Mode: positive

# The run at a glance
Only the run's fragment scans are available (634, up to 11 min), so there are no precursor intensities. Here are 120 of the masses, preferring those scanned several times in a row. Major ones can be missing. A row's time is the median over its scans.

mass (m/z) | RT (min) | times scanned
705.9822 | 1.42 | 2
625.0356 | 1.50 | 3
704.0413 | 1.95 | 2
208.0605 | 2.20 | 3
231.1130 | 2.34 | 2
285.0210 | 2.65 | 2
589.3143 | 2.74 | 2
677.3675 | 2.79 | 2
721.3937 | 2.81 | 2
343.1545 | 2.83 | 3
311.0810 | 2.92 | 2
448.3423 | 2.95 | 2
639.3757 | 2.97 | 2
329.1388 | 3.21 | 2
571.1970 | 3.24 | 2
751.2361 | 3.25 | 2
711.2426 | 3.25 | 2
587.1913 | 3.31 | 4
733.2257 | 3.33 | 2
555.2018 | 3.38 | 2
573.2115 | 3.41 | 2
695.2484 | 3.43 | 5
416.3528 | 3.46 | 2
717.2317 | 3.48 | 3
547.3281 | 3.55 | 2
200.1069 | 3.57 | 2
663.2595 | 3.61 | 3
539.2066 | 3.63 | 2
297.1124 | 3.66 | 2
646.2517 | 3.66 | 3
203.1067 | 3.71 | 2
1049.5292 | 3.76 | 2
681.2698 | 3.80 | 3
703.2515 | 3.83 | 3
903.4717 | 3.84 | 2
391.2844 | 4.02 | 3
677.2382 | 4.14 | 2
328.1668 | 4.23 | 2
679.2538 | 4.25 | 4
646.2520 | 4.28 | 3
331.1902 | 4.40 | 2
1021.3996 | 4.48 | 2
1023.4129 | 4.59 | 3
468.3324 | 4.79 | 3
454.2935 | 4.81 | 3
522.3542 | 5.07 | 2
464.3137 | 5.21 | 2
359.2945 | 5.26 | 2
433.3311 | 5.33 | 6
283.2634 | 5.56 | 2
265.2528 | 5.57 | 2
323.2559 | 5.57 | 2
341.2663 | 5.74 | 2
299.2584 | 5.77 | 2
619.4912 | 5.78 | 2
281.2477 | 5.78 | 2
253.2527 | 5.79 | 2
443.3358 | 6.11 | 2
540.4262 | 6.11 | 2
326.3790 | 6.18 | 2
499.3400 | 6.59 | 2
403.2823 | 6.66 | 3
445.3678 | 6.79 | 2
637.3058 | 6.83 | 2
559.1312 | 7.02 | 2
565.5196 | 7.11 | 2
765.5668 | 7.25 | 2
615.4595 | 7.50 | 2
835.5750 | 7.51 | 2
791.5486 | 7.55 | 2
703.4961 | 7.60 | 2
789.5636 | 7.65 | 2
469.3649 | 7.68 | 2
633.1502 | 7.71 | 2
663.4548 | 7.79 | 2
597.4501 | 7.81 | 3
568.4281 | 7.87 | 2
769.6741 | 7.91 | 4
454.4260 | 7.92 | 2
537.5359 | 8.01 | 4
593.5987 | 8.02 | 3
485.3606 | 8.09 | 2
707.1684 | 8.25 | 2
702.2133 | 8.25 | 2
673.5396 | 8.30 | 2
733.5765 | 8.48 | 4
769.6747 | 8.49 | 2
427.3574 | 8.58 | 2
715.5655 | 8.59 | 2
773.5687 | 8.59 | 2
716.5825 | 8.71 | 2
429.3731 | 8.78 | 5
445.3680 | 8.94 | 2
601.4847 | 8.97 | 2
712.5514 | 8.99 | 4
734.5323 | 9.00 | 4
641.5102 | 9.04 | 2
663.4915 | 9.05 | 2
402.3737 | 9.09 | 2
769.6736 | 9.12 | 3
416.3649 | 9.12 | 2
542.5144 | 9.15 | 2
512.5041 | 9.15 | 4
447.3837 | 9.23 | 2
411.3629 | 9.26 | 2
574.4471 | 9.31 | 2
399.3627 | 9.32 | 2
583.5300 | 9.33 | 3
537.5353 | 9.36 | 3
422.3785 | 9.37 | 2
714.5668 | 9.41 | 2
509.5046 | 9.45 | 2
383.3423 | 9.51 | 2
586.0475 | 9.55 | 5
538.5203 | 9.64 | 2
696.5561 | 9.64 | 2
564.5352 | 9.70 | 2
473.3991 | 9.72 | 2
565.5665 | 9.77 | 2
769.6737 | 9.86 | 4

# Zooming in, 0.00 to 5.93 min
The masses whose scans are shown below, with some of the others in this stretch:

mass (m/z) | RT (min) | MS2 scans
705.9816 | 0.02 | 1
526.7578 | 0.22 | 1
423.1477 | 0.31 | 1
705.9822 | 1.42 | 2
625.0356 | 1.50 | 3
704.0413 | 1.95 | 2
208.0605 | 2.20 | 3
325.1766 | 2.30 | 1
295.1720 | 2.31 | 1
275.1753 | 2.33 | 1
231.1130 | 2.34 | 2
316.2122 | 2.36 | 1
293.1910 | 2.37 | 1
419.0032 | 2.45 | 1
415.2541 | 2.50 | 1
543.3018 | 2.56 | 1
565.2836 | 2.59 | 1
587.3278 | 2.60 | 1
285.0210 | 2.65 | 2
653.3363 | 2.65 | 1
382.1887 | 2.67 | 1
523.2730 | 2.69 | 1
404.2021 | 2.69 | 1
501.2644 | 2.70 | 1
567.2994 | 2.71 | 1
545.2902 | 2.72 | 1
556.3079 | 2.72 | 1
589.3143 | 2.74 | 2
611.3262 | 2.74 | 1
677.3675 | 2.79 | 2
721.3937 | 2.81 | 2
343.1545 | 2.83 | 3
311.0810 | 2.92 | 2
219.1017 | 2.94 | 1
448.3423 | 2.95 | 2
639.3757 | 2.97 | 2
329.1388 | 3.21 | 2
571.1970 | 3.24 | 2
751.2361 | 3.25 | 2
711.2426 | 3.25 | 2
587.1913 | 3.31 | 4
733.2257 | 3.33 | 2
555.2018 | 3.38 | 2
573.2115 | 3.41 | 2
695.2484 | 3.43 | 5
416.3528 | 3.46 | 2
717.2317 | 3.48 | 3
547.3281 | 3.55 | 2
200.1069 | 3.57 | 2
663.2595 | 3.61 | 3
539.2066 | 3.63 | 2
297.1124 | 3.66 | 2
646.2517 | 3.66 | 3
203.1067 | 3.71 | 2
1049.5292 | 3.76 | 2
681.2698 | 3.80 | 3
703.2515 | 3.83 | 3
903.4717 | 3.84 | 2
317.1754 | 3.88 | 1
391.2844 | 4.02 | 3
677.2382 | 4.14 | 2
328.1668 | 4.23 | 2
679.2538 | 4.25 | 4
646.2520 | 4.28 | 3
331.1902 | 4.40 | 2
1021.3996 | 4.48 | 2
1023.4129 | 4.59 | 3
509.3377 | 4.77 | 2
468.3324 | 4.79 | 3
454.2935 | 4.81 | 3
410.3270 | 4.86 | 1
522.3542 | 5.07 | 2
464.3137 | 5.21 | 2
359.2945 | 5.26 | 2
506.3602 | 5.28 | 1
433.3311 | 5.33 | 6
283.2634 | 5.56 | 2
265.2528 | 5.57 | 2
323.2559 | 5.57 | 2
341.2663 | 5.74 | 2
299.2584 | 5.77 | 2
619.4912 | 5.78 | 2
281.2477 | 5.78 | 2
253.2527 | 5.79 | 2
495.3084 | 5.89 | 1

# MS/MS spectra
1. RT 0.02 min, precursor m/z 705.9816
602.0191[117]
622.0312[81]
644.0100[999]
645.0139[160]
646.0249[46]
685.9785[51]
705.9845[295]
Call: Unknown.

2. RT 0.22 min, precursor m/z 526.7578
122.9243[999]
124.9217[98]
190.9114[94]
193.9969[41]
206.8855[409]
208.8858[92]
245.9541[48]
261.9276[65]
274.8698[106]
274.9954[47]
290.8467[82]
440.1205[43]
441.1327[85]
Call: Reads as inorganic or metal-containing ion.

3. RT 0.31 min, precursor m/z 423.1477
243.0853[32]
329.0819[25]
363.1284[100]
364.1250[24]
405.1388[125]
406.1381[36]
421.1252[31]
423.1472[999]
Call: The ion is C15H28NaO12+. This scan alone may not settle the call.

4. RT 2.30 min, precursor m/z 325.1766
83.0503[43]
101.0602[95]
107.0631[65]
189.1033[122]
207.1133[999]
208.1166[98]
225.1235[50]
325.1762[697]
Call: Ion formula probably C16H25N2O5+. This scan alone may not settle the call.
Peaks:
- 101.0602 C5H9O2+
- 189.1033 C11H13N2O+
- 207.1133 C11H15N2O2+
- 225.1235 C11H17N2O3+

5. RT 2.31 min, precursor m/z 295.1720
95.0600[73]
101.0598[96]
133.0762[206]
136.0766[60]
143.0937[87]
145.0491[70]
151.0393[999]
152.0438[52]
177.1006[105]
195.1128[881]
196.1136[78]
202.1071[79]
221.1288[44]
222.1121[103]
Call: By mass alone: 101.0598 C5H9O2+, 95.0600 C5H7N2+.

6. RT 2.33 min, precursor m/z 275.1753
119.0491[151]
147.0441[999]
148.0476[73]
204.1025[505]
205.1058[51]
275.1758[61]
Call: Likely O=C(C=Cc1ccc(O)cc1)NCCCN1CCCC1 (C16H22N2O2, [M+H]+). Class: Cinnamic acids and derivatives.
Candidates for C16H22N2O2 [M+H]+, with the chance of each:
- O=C(C=Cc1ccc(O)cc1)NCCCN1CCCC1, p=0.74
- not listed, p=0.26
Peaks:
- 119.0491 C8H7O+ from *C=Cc1ccc(O)cc1
- 147.0441 C9H7O2+ coumaroyl acylium
- 204.1025 C12H14NO2+ from *CCCNC(=O)C=Cc1ccc(O)cc1
- 275.1758 C16H23N2O2+ (precursor)

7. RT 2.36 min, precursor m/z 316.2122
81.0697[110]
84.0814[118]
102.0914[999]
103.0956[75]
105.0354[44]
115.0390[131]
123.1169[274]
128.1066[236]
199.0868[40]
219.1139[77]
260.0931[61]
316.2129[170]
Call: Likely formula C16H29NO5 ([M+H]+, ion C16H30NO5+).
Candidates for C16H29NO5 [M+H]+, with the chance of each:
- COC(=O)CCC(=O)OCCN1C(C)(C)CC(O)CC1(C)C, p=0.11
- CC1(C)CC(OC(=O)CCCC(=O)O)CC(C)(C)N1CCO (in silico), p=0.03
- COC(=O)CCC(=O)OC1CC(C)(C)N(CCO)C(C)(C)C1 (in silico), p=0.03
- not listed, p=0.83
Peaks:
- 81.0697 C6H9+
- 84.0814 C5H10N+
- 102.0914 C5H12NO+
- 115.0390 C5H7O3+
- 123.1169 C9H15+
- 128.1066 C7H14NO+
- 316.2129 C16H30NO5+ (precursor)

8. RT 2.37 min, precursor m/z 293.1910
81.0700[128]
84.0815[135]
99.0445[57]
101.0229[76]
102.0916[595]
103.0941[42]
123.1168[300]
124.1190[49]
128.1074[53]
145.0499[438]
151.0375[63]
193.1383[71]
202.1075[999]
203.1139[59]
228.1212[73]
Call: By mass alone: 128.1074 C7H14NO+, 123.1168 C9H15+, 102.0916 C5H12NO+, 81.0700 C6H9+.

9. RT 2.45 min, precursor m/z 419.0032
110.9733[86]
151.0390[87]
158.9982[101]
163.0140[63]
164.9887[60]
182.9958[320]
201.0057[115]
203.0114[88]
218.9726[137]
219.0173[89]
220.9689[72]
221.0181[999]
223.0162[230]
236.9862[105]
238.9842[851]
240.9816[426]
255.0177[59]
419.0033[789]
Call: [M+Na]+ of C12H19Cl3O8; probably Sucralose, OCC1OC(OC2(CCl)OC(CCl)C(O)C2O)C(O)C(O)C1Cl or a near isomer. Class: Organooxygen compounds.
Candidates for C12H19Cl3O8 [M+Na]+, with the chance of each:
- Sucralose, OCC1OC(OC2(CCl)OC(CCl)C(O)C2O)C(O)C(O)C1Cl, p=0.31
- OC1C(CCl)OC(OC2(CCl)OC(CCl)C(O)C2O)C(O)C1O, p=0.18
- OCC1OC(CCl)(OC2OC(CCl)C(Cl)C(O)C2O)C(O)C1O, p=0.12
- OCC1(OC2OC(CCl)C(Cl)C(O)C2O)OC(CCl)C(O)C1O, p=0.11
- CC1(OC2OC(CO)C(Cl)C(O)C2O)OC(C(Cl)Cl)C(O)C1O, p=0.08
- not listed, p=0.20
Peaks:
- 151.0390 C8H7O3+
- 163.0140 C4H9ClNaO3+
- 221.0181 C6H11ClNaO5+
- 223.0162 C11H8ClO3+
- 238.9842 C6H10Cl2NaO4+
- 240.9816 C11H7Cl2O2+
- 419.0033 C12H19Cl3NaO8+ (precursor)

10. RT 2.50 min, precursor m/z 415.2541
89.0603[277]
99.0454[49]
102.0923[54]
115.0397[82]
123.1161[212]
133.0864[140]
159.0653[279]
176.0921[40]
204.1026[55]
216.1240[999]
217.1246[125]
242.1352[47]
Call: The ion is C18H39O10+. Some main peaks are unassigned, so the spectrum may be mixed.

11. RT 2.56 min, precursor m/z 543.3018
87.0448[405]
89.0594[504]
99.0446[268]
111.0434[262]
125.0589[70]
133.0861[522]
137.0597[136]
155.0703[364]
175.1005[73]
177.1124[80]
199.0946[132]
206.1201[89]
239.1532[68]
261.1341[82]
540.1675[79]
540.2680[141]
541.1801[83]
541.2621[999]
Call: Ion formula probably C24H47O13+.
Candidates for C24H46O13 [M+H]+, with the chance of each:
- O=C(CCCCC(=O)OCCOCCOCCOCCOCCO)OCCOCCOCCOCCO (in silico), p=0.09
- OCCOCCOCCOCCOCCOC=COC=COCCOCCOCCOCCOCCO (in silico), p=0.03
- not listed, p=0.88
Peaks:
- 87.0448 C4H7O2+
- 89.0594 C4H9O2+
- 99.0446 C5H7O2+
- 111.0434 C6H7O2+
- 125.0589 C7H9O2+
- 133.0861 C6H13O3+
- 137.0597 C8H9O2+
- 155.0703 C8H11O3+
- 177.1124 C8H17O4+
- 261.1341 C12H21O6+

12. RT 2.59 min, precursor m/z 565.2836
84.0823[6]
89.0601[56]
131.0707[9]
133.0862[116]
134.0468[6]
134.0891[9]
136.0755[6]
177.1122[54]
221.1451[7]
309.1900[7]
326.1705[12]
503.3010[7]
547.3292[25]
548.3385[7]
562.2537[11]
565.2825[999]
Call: Likely formula C24H46O13 ([M+Na]+, ion C24H46NaO13+). This ion alone may not settle the call.
Peaks:
- 89.0601 C4H9O2+
- 131.0707 C6H11O3+
- 133.0862 C6H13O3+
- 177.1122 C8H17O4+
- 309.1900 C14H29O7+
- 565.2825 C24H46NaO13+ (precursor)

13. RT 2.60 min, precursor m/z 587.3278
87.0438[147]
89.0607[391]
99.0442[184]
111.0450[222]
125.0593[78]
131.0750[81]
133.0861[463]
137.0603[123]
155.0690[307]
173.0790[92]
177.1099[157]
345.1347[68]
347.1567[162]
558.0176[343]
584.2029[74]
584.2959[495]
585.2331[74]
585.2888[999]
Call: By mass alone: 137.0603 C8H9O2+, 133.0861 C6H13O3+, 99.0442 C5H7O2+, 87.0438 C4H7O2+.

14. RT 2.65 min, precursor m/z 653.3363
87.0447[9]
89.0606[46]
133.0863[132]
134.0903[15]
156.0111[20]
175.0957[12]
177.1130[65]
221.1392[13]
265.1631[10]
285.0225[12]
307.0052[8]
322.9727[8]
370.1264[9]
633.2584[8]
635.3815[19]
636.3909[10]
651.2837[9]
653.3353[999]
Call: By mass alone: 133.0863 C6H13O3+, 87.0447 C4H7O2+.

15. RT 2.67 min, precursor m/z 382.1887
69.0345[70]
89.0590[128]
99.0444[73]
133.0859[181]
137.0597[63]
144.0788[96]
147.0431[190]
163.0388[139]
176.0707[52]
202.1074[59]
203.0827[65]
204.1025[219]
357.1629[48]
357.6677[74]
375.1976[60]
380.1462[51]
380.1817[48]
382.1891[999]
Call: By mass alone: 133.0859 C6H13O3+, 99.0444 C5H7O2+.

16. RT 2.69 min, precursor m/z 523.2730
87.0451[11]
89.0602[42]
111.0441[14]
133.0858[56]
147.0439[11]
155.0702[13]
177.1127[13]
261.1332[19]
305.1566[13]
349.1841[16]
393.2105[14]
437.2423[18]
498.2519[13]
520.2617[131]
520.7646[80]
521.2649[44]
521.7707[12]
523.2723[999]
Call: Ion formula probably C32H35N4O3+. This spectrum alone may not be enough to confirm it.

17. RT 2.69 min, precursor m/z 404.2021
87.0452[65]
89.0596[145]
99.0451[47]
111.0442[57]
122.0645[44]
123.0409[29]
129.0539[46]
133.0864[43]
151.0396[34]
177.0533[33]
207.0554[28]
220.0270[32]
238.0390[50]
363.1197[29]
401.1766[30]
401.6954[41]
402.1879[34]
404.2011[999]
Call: By mass alone: 133.0864 C6H13O3+, 111.0442 C6H7O2+, 89.0596 C4H9O2+.

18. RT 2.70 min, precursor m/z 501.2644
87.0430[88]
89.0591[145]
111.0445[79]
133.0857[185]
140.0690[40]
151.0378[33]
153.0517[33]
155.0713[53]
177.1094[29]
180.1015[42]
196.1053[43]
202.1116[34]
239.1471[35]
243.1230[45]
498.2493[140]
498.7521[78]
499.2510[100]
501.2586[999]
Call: By mass alone: 133.0857 C6H13O3+, 111.0445 C6H7O2+.

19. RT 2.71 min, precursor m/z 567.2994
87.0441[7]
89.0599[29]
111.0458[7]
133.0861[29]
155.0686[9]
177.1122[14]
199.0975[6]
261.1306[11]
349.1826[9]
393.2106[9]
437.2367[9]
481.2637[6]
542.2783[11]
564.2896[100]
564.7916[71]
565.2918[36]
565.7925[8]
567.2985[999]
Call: By mass alone: 133.0861 C6H13O3+, 89.0599 C4H9O2+, 87.0441 C4H7O2+.

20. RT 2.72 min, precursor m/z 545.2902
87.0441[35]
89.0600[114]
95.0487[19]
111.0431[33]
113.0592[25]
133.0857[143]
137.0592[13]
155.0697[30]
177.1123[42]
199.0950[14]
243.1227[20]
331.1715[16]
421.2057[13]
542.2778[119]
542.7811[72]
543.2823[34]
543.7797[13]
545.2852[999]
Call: By mass alone: 133.0857 C6H13O3+, 89.0600 C4H9O2+, 87.0441 C4H7O2+.

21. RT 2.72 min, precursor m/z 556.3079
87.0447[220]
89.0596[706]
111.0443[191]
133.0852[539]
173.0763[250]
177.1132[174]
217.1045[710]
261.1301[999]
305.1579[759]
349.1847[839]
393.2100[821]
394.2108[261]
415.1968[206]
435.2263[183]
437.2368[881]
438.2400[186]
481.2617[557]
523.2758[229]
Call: By mass alone: 111.0443 C6H7O2+, 89.0596 C4H9O2+, 87.0447 C4H7O2+.

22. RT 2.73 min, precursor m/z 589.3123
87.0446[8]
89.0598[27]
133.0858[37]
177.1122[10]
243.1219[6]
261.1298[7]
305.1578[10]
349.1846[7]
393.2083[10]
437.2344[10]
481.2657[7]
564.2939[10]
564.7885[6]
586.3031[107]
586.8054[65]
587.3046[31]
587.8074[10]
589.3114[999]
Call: By mass alone: 133.0858 C6H13O3+, 89.0598 C4H9O2+, 87.0446 C4H7O2+.

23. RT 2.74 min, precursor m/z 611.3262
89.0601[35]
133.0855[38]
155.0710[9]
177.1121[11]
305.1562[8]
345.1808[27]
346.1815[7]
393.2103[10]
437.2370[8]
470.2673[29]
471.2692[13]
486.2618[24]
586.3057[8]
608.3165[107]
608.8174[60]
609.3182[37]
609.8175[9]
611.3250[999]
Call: By mass alone: 155.0710 C8H11O3+, 89.0601 C4H9O2+.

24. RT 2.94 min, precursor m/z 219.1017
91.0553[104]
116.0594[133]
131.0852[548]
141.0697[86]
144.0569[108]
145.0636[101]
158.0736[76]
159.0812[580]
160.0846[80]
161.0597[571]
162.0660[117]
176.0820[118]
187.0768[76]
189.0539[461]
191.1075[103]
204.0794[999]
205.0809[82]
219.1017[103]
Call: The ion is C13H15O3+.
Peaks:
- 91.0553 C7H7+
- 131.0852 C10H11+ (loss of C3H4O3)
- 141.0697 C11H9+ (loss of C2H6O3)
- 144.0569 C10H8O+•
- 159.0812 C11H11O+ (loss of C2H4O2)
- 161.0597 C10H9O2+ (loss of C3H6O)
- 189.0539 C11H9O3+ (loss of C2H6)
- 191.1075 C12H15O2+ (loss of CO)
- 219.1017 C13H15O3+ (precursor)

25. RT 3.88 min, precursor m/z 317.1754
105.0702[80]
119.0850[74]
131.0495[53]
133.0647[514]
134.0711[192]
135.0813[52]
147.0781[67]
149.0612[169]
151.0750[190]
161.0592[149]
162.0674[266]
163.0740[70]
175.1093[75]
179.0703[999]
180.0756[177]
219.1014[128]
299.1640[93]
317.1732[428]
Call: Likely formula C19H24O4 ([M+H]+, ion C19H25O4+).
Peaks:
- 105.0702 C8H9+
- 119.0850 C9H11+
- 131.0495 C9H7O+
- 133.0647 C9H9O+
- 135.0813 C9H11O+
- 151.0750 C9H11O2+
- 161.0592 C10H9O2+
- 162.0674 C10H10O2+•
- 179.0703 C10H11O3+
- 219.1014 C13H15O3+ (loss of C6H10O)
- 299.1640 C19H23O3+ (loss of H2O)
- 317.1732 C19H25O4+ (precursor)

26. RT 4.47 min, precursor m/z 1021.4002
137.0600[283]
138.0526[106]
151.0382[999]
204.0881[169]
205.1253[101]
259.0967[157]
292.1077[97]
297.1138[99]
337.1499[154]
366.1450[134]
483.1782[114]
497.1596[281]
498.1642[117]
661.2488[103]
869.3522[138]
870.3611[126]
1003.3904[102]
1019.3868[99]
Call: Mass differences fit H2O to 1003.3904. By mass alone: 137.0600 C8H9O2+.

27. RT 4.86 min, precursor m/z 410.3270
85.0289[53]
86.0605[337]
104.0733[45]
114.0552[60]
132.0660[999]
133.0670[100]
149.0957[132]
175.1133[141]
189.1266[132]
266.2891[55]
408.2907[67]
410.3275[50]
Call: Ion formula probably C24H44NO4+. Class: Carboxylic acids and derivatives.
Peaks:
- 85.0289 C4H5O2+
- 86.0605 C4H8NO+
- 114.0552 C5H8NO2+
- 132.0660 C5H10NO3+
- 149.0957 C10H13O+
- 189.1266 C13H17O+
- 410.3275 C24H44NO4+ (precursor)

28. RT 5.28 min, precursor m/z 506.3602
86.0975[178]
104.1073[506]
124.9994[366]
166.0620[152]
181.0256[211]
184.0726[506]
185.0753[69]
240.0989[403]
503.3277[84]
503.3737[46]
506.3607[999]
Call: A weak lead: LPC O-18:2, C26H52NO6P, [M+H]+.
Peaks:
- 86.0975 C5H12N+
- 104.1073 C5H14NO+
- 124.9994 C2H6O4P+
- 166.0620 C5H13NO3P+
- 181.0256 C5H10O5P+
- 184.0726 C5H15NO4P+
- 240.0989 C8H19NO5P+
- 506.3607 C26H53NO6P+ (precursor)

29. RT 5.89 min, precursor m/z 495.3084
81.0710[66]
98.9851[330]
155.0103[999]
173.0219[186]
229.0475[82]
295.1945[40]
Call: Likely formula C24H47O8P ([M+H]+, ion C24H48O8P+).
Peaks:
- 98.9851 H4O4P+
- 155.0103 C3H8O5P+
- 173.0219 C3H10O6P+
- 229.0475 C6H14O7P+

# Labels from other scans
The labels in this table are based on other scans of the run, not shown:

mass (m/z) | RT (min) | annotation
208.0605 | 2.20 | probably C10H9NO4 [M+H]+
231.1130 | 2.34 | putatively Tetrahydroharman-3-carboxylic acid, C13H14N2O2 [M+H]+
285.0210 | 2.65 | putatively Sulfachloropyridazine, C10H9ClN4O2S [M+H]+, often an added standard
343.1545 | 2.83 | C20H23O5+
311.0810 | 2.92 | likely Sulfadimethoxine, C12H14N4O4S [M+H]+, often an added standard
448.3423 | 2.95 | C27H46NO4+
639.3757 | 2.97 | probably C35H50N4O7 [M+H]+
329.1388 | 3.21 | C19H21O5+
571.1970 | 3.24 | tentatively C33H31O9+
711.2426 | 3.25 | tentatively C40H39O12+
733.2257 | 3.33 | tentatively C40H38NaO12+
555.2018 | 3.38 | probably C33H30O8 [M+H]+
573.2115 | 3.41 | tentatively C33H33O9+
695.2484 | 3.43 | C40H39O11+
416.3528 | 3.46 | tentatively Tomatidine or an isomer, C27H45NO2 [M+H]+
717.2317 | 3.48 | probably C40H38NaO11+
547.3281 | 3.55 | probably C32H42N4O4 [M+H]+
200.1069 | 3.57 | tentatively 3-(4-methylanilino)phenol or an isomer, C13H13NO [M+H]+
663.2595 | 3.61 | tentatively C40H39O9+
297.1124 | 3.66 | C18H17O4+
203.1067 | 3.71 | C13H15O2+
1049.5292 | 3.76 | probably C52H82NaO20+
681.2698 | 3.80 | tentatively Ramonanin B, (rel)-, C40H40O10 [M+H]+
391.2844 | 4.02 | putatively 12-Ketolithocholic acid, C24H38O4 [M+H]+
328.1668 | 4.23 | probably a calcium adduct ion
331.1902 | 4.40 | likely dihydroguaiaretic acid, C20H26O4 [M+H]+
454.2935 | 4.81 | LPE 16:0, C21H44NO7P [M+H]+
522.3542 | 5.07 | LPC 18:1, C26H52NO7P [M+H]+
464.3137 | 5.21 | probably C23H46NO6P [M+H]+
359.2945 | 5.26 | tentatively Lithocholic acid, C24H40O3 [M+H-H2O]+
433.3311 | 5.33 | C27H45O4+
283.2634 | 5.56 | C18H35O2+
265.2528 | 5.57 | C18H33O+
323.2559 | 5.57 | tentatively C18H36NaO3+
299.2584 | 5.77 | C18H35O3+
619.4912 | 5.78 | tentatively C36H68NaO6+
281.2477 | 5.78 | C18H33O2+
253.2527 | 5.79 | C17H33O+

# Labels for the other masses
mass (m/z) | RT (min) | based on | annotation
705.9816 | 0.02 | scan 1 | unassigned
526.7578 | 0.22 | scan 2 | probably an inorganic or metal-containing ion
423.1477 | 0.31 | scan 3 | probably C15H28NaO12+
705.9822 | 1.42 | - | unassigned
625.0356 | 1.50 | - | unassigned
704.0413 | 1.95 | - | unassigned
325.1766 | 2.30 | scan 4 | tentatively C16H25N2O5+
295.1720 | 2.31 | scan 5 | unassigned
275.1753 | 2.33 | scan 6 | likely O=C(C=Cc1ccc(O)cc1)NCCCN1CCCC1, C16H22N2O2 [M+H]+
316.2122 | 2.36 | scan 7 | probably C16H29NO5 [M+H]+
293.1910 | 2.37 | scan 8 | unassigned
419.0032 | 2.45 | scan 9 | likely Sucralose or an isomer, C12H19Cl3O8 [M+Na]+
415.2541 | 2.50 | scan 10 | probably C18H39O10+ (the spectrum may be mixed)
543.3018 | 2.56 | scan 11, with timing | probably [M+H]+ of the molecule that gives 565.2836 (C24H46O13)
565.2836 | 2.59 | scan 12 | probably C24H46O13 [M+Na]+
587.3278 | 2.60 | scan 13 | unassigned
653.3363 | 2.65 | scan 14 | unassigned
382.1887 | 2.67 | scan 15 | unassigned
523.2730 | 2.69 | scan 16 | tentatively C32H35N4O3+
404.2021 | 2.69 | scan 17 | unassigned
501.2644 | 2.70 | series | probably a PEG-type polymer or detergent, in a series 44.026 Da apart in neutral mass
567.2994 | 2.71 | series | probably a PEG-type polymer or detergent, in a series 44.026 Da apart in neutral mass
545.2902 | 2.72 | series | probably a PEG-type polymer or detergent, in a series 44.026 Da apart in neutral mass
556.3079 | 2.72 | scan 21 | unassigned
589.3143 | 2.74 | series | probably a PEG-type polymer or detergent, in a series 44.026 Da apart in neutral mass
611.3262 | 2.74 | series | probably a PEG-type polymer or detergent, in a series 44.026 Da apart in neutral mass
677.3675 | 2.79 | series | probably a PEG-type polymer or detergent, in a series 44.026 Da apart in neutral mass
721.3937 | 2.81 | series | probably a PEG-type polymer or detergent, in a series 44.026 Da apart in neutral mass
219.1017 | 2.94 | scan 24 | C13H15O3+
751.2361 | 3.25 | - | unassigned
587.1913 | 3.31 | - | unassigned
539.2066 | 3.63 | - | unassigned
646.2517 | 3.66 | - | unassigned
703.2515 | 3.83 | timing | probably [M+Na]+ of the molecule that gives 681.2698 (tentatively Ramonanin B, (rel)-)
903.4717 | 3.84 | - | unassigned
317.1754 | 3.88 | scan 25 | probably C19H24O4 [M+H]+
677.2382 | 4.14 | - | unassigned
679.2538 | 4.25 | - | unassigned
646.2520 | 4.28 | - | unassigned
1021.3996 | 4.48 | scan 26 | unassigned
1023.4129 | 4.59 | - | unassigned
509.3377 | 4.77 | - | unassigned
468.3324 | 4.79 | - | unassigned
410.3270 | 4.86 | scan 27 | tentatively C24H44NO4+
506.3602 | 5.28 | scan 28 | tentatively LPC O-18:2, C26H52NO6P [M+H]+
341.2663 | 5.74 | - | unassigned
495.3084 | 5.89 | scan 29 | probably C24H47O8P [M+H]+

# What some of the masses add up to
- At 2.59 min, 2 masses probably come from one molecule, C24H46O13: 565.2836 [M+Na]+ and 543.3018 [M+H]+.
- At 3.80 min, 2 masses probably come from one molecule, tentatively Ramonanin B, (rel)- (C40H40O10): 681.2698 [M+H]+ and 703.2515 [M+Na]+.